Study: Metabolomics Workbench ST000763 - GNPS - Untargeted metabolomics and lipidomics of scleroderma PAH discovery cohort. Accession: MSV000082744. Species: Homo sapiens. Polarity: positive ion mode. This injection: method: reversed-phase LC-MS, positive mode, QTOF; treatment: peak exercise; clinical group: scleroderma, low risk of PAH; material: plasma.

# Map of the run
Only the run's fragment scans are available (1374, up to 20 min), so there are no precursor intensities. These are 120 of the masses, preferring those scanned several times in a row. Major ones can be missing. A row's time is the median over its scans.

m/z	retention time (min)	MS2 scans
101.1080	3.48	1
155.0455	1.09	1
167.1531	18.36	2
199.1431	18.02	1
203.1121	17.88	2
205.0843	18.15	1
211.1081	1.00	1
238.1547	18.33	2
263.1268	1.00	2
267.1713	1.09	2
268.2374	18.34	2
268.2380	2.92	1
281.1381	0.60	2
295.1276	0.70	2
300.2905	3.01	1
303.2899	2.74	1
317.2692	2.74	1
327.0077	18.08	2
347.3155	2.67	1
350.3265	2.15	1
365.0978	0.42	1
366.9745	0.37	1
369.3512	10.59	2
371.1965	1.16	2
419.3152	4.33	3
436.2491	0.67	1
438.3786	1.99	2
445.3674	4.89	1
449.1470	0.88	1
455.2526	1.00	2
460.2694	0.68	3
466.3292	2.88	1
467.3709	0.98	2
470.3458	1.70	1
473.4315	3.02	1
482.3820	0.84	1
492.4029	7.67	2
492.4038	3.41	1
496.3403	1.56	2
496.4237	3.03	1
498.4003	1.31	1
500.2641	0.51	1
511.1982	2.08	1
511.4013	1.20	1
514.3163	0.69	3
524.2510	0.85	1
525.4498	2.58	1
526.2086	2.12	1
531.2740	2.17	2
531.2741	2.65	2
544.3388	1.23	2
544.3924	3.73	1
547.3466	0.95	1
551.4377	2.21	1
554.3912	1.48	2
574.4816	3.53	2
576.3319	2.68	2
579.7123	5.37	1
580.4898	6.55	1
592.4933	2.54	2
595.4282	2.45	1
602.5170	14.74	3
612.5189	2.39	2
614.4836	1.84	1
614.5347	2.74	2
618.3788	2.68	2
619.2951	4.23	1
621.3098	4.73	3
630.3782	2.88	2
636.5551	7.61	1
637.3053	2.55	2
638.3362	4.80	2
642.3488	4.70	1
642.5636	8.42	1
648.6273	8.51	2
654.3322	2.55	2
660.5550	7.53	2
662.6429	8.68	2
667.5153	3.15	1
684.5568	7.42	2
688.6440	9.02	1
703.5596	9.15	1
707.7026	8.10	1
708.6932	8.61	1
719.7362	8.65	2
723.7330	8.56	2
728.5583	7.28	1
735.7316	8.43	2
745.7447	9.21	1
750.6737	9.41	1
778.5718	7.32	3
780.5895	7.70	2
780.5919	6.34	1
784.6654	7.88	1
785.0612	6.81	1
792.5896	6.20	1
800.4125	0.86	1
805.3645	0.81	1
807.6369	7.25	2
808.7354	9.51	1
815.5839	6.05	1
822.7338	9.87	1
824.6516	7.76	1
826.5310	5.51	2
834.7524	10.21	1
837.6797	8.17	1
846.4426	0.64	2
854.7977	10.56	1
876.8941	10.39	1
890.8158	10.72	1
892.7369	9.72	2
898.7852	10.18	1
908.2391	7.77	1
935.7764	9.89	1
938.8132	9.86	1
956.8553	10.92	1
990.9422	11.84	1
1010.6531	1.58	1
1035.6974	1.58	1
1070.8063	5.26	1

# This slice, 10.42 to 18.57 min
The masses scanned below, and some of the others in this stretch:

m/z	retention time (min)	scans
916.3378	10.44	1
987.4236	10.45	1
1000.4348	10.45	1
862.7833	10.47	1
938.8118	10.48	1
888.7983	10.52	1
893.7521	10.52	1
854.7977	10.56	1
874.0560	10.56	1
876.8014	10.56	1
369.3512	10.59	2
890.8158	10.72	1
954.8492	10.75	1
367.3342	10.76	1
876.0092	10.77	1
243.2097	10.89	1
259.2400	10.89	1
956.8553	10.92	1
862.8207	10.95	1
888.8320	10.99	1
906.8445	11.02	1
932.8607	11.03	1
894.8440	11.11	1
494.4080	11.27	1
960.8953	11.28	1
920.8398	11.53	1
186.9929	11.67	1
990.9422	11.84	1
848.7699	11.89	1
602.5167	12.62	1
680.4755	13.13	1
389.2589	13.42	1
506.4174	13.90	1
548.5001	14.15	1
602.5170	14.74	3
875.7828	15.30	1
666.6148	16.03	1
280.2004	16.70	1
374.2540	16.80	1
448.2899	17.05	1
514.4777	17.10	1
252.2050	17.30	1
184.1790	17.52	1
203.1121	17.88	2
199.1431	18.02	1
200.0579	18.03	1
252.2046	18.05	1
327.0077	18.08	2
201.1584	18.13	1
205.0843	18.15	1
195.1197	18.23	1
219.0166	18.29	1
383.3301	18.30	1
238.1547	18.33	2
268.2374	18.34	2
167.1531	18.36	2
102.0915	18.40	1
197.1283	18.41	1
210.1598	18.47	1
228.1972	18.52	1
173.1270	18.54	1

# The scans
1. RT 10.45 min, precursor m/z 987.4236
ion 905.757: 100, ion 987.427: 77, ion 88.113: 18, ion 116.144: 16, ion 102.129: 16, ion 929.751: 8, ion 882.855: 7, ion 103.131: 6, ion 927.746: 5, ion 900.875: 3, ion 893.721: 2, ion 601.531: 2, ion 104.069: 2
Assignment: Small ions: 116.144 C7H18N+, 102.129 C6H16N+, 88.113 C5H14N+.

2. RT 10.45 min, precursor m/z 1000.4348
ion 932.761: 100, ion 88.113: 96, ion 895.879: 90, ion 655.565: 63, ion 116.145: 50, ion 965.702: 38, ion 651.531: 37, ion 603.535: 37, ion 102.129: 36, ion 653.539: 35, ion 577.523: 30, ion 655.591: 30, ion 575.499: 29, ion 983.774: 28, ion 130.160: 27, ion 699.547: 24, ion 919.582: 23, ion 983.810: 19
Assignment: Small ions: 130.160 C8H20N+, 88.113 C5H14N+.

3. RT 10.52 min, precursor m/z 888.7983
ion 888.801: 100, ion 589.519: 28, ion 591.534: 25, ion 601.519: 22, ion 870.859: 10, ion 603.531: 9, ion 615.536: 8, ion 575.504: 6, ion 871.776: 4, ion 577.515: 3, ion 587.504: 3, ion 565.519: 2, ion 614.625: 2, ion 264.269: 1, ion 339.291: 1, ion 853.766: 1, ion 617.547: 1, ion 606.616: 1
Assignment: triacylglycerol; TG 53:3; C56H102O6; [M+NH4]+.
Peak assignments: m/z 888.801 C56H106NO6+ (precursor) | m/z 871.776 C56H103O6+ | m/z 615.536 C40H71O4+ | m/z 614.625 C42H80NO+ | m/z 603.531 C39H71O4+ | m/z 601.519 C39H69O4+ | m/z 591.534 C38H71O4+ | m/z 589.519 C38H69O4+ | m/z 587.504 C38H67O4+ | m/z 575.504 C37H67O4+ | m/z 565.519 C36H69O4+ | m/z 264.269 C18H34N+

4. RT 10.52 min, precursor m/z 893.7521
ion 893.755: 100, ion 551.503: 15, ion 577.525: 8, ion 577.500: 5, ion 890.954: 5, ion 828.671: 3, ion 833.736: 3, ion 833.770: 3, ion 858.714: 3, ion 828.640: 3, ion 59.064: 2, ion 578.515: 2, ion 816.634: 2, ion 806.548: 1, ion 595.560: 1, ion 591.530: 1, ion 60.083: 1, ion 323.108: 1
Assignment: Comes out with scan 3, and the two masses fit one molecule, C56H102O6, as [M+NH4]+ there and [M+Na]+ here. The ion is then C56H102NaO6+.

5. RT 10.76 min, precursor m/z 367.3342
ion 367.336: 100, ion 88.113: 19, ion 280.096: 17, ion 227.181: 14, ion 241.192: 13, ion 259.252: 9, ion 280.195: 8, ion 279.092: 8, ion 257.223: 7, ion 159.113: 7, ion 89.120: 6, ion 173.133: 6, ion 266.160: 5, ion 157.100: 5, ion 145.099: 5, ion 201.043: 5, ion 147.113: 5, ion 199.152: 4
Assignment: Best ion formula, uncertain: C27H43+. A better scan would help confirm this.

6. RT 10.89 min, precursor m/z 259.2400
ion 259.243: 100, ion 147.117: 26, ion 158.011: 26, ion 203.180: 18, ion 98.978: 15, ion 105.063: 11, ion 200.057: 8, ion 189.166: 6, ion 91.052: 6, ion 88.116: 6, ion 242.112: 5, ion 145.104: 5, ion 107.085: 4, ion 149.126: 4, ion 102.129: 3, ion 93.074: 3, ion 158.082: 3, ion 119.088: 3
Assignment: Small ions: 147.117 C11H15+.

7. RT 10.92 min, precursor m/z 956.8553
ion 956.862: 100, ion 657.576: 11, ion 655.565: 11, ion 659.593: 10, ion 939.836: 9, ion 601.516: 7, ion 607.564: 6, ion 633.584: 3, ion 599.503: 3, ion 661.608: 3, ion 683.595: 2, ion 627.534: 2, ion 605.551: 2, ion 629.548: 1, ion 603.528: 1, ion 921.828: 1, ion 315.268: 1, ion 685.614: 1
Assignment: Ion formula C61H114NO6+; adduct and structure open. (p = 1.00). Likely class: Glycerolipids.
Peak assignments: m/z 956.862 C61H114NO6+ (precursor) | m/z 939.836 C61H111O6+ | m/z 921.828 C61H109O5+ | m/z 685.614 C45H81O4+ | m/z 683.595 C45H79O4+ | m/z 655.565 C43H75O4+ | m/z 633.584 C41H77O4+ | m/z 629.548 C41H73O4+ | m/z 627.534 C41H71O4+ | m/z 607.564 C39H75O4+ | m/z 605.551 C39H73O4+ | m/z 601.516 C39H69O4+ | m/z 599.503 C39H67O4+ | m/z 315.268 C22H35O+

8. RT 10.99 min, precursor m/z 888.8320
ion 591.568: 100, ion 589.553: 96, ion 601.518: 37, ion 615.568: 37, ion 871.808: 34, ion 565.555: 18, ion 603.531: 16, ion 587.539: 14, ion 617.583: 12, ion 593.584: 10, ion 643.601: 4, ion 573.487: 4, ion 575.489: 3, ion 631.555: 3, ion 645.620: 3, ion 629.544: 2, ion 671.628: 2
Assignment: Best ion formula, uncertain: C57H110NO5+.
Peak assignments: m/z 871.808 C57H107O5+ | m/z 643.601 C43H79O3+ | m/z 617.583 C41H77O3+ | m/z 615.568 C41H75O3+ | m/z 603.531 C39H71O4+ | m/z 593.584 C39H77O3+ | m/z 591.568 C39H75O3+ | m/z 589.553 C39H73O3+ | m/z 587.539 C39H71O3+ | m/z 565.555 C37H73O3+

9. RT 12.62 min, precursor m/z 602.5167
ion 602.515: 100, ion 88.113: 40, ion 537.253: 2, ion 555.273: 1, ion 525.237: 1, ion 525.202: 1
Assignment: Small ions: 88.113 C5H14N+. Ranked ion formulas (unconfirmed): C38H68NO4+, score 0.20.

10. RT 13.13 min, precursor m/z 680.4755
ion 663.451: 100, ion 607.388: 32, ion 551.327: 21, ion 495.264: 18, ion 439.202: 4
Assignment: [M+NH4]+ of C42H63O4P, probably Tris(2,4-di-tert-butylphenyl)phosphate, CC(C)(C)c1ccc(OP(=O)(Oc2ccc(C(C)(C)C)cc2C(C)(C)C)Oc2ccc(C(C)(C)C)cc2C(C)(C)C)c(C(C)(C)C)c1. (p = 0.73). Likely class: Organic phosphoric acids and derivatives.
Candidates for C42H63O4P [M+NH4]+, with the chance of each: Tris(2,4-di-tert-butylphenyl)phosphate, CC(C)(C)c1ccc(OP(=O)(Oc2ccc(C(C)(C)C)cc2C(C)(C)C)Oc2ccc(C(C)(C)C)cc2C(C)(C)C)c(C(C)(C)C)c1 0.73 | tris(3,5-ditert-butylphenyl) phosphate, CC(C)(C)c1cc(OP(=O)(Oc2cc(C(C)(C)C)cc(C(C)(C)C)c2)Oc2cc(C(C)(C)C)cc(C(C)(C)C)c2)cc(C(C)(C)C)c1 0.04 | other 0.23
Peak assignments: m/z 663.451 C42H64O4P+ | m/z 607.388 C38H56O4P+ | m/z 551.327 C34H48O4P+ | m/z 495.264 C30H40O4P+

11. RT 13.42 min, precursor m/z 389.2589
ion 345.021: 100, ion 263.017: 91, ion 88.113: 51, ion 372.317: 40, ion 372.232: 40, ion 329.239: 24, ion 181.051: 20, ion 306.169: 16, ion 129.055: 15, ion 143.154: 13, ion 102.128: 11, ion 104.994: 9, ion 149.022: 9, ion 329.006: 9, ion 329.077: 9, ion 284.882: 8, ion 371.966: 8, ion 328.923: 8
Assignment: Precursor loses NH3 to 372.232, C2H4O2 to 329.239. Small ions: 143.154 C8H19N2+, 129.055 C6H9O3+, 102.128 C6H16N+, 88.113 C5H14N+.

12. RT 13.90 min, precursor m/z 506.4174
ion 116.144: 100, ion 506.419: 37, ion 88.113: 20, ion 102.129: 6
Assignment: Small ions: 116.144 C7H18N+. Ranked ion formulas (unconfirmed): C31H56NO4+, score 0.21.

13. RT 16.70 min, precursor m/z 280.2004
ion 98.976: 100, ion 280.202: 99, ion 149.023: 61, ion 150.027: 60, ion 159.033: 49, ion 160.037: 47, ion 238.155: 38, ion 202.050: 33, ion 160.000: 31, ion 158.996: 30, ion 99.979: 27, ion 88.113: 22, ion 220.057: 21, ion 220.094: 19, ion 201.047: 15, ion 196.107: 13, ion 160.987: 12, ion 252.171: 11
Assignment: Precursor loses C2H4 to 252.171, C3H6 to 238.155. Small ions: 88.113 C5H14N+.

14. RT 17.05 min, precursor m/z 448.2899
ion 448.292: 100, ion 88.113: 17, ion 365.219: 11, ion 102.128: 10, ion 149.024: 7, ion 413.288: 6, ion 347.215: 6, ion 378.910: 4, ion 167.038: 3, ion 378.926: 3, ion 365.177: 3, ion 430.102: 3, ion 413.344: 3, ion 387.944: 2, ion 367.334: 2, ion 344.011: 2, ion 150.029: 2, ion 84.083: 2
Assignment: Small ions: 102.128 C6H16N+, 88.113 C5H14N+.

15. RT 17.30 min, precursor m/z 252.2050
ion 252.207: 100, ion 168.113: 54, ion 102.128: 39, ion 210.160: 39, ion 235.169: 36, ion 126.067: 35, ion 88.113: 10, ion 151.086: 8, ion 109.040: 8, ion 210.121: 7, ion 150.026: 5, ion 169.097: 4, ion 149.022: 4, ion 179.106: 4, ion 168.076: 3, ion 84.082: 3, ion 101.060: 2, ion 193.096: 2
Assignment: Precursor loses C3H6 to 210.160. Small ions: 109.040 C5H5N2O+, 102.128 C6H16N+. Ranked ion formulas (unconfirmed): C14H26N3O+, score 0.15.

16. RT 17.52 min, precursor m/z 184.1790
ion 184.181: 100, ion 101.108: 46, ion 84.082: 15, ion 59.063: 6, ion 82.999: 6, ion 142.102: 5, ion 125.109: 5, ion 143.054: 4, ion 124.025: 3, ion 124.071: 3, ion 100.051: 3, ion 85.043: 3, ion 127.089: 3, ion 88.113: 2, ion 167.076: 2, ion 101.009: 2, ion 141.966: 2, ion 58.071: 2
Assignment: Not annotated.

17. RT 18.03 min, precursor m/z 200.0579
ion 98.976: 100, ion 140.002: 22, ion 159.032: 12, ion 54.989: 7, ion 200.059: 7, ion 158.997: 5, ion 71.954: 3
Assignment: Probably not a sample metabolite as such: calcium adduct ion, CaC7H14NO3+. (p = 0.58)

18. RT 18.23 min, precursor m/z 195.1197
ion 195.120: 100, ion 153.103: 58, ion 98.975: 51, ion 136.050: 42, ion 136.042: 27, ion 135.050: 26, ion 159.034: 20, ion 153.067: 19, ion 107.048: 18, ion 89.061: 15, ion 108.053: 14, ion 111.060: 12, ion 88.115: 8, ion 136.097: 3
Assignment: Best ion formula, uncertain: C11H16NO2+. The selected precursor is its M+1 isotope peak.

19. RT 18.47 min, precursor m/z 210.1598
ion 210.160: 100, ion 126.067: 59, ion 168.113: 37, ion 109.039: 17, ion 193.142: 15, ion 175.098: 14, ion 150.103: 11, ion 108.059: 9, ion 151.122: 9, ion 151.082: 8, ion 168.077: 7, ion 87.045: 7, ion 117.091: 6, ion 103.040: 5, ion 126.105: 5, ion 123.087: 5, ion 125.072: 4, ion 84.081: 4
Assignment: Likely formula C11H19N3O ([M+H]+, ion C11H20N3O+). (p = 0.77).
Peak assignments: m/z 210.160 C11H20N3O+ (precursor) | m/z 168.113 C8H14N3O+ | m/z 151.122 C9H15N2+ | m/z 150.103 C8H12N3+ | m/z 126.067 C5H8N3O+ | m/z 125.072 C6H9N2O+ | m/z 109.039 C5H5N2O+ | m/z 84.081 C5H10N+

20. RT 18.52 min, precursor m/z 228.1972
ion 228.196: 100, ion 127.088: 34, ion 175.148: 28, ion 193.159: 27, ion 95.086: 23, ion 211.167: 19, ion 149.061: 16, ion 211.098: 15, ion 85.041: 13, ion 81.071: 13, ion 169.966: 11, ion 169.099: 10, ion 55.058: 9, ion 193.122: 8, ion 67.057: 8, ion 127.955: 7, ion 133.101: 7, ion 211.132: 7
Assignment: Ion formula C13H26NO2+; adduct and structure open.

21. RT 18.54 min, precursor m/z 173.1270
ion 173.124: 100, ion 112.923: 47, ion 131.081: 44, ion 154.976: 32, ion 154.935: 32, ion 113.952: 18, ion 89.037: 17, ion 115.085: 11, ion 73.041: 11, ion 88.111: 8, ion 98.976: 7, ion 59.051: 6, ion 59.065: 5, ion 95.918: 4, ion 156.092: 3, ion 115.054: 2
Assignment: Precursor loses C3H6 to 131.081. Small ions: 131.081 C5H11N2O2+.

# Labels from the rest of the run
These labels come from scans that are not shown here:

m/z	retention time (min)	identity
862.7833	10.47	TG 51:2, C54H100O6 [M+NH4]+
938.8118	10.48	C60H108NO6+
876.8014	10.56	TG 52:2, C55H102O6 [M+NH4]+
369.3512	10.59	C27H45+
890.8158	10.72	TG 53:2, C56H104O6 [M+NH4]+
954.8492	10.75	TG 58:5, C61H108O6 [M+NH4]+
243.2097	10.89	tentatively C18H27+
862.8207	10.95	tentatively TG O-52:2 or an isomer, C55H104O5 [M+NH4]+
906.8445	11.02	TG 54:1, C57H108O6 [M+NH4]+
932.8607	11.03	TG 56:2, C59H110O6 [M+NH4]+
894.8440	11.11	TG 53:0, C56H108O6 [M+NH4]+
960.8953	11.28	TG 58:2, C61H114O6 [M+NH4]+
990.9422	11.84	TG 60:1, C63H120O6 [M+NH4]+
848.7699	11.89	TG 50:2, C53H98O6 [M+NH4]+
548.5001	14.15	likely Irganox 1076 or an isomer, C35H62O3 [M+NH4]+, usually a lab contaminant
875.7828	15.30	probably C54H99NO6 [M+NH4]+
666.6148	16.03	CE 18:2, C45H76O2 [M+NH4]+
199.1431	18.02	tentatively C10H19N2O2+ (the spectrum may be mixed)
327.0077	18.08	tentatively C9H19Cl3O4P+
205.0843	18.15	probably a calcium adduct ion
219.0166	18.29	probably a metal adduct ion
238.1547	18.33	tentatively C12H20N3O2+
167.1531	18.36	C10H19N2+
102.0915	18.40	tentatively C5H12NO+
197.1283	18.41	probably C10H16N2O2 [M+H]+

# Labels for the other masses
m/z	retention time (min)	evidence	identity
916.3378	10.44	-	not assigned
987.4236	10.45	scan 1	not assigned
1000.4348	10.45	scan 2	not assigned
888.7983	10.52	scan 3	TG 53:3, C56H102O6 [M+NH4]+
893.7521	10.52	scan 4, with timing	probably [M+Na]+ of the molecule that gives 888.7983 (TG 53:3)
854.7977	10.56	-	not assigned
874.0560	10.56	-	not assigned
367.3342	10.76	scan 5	tentatively C27H43+
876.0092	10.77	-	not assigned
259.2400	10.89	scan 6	not assigned
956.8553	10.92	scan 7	C61H114NO6+
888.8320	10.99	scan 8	tentatively C57H110NO5+
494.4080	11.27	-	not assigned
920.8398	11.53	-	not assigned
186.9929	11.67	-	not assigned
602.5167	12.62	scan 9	not assigned
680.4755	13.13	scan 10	likely Tris(2,4-di-tert-butylphenyl)phosphate, C42H63O4P [M+NH4]+, usually a lab contaminant
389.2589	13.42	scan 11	not assigned
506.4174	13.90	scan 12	not assigned
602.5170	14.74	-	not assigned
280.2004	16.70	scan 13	not assigned
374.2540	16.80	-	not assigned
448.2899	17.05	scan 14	not assigned
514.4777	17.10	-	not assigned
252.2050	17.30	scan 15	not assigned
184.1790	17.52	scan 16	not assigned
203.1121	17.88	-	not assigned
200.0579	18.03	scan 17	probably a calcium adduct ion
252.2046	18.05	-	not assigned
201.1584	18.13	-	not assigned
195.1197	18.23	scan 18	perhaps an isotope peak of C11H16NO2+
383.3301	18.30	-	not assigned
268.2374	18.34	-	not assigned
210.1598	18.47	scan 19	probably C11H19N3O [M+H]+
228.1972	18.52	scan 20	probably C13H26NO2+
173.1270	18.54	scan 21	not assigned

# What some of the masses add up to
- At 10.52 min, 2 masses probably come from one molecule, TG 53:3 (C56H102O6): 888.7983 [M+NH4]+ and 893.7521 [M+Na]+.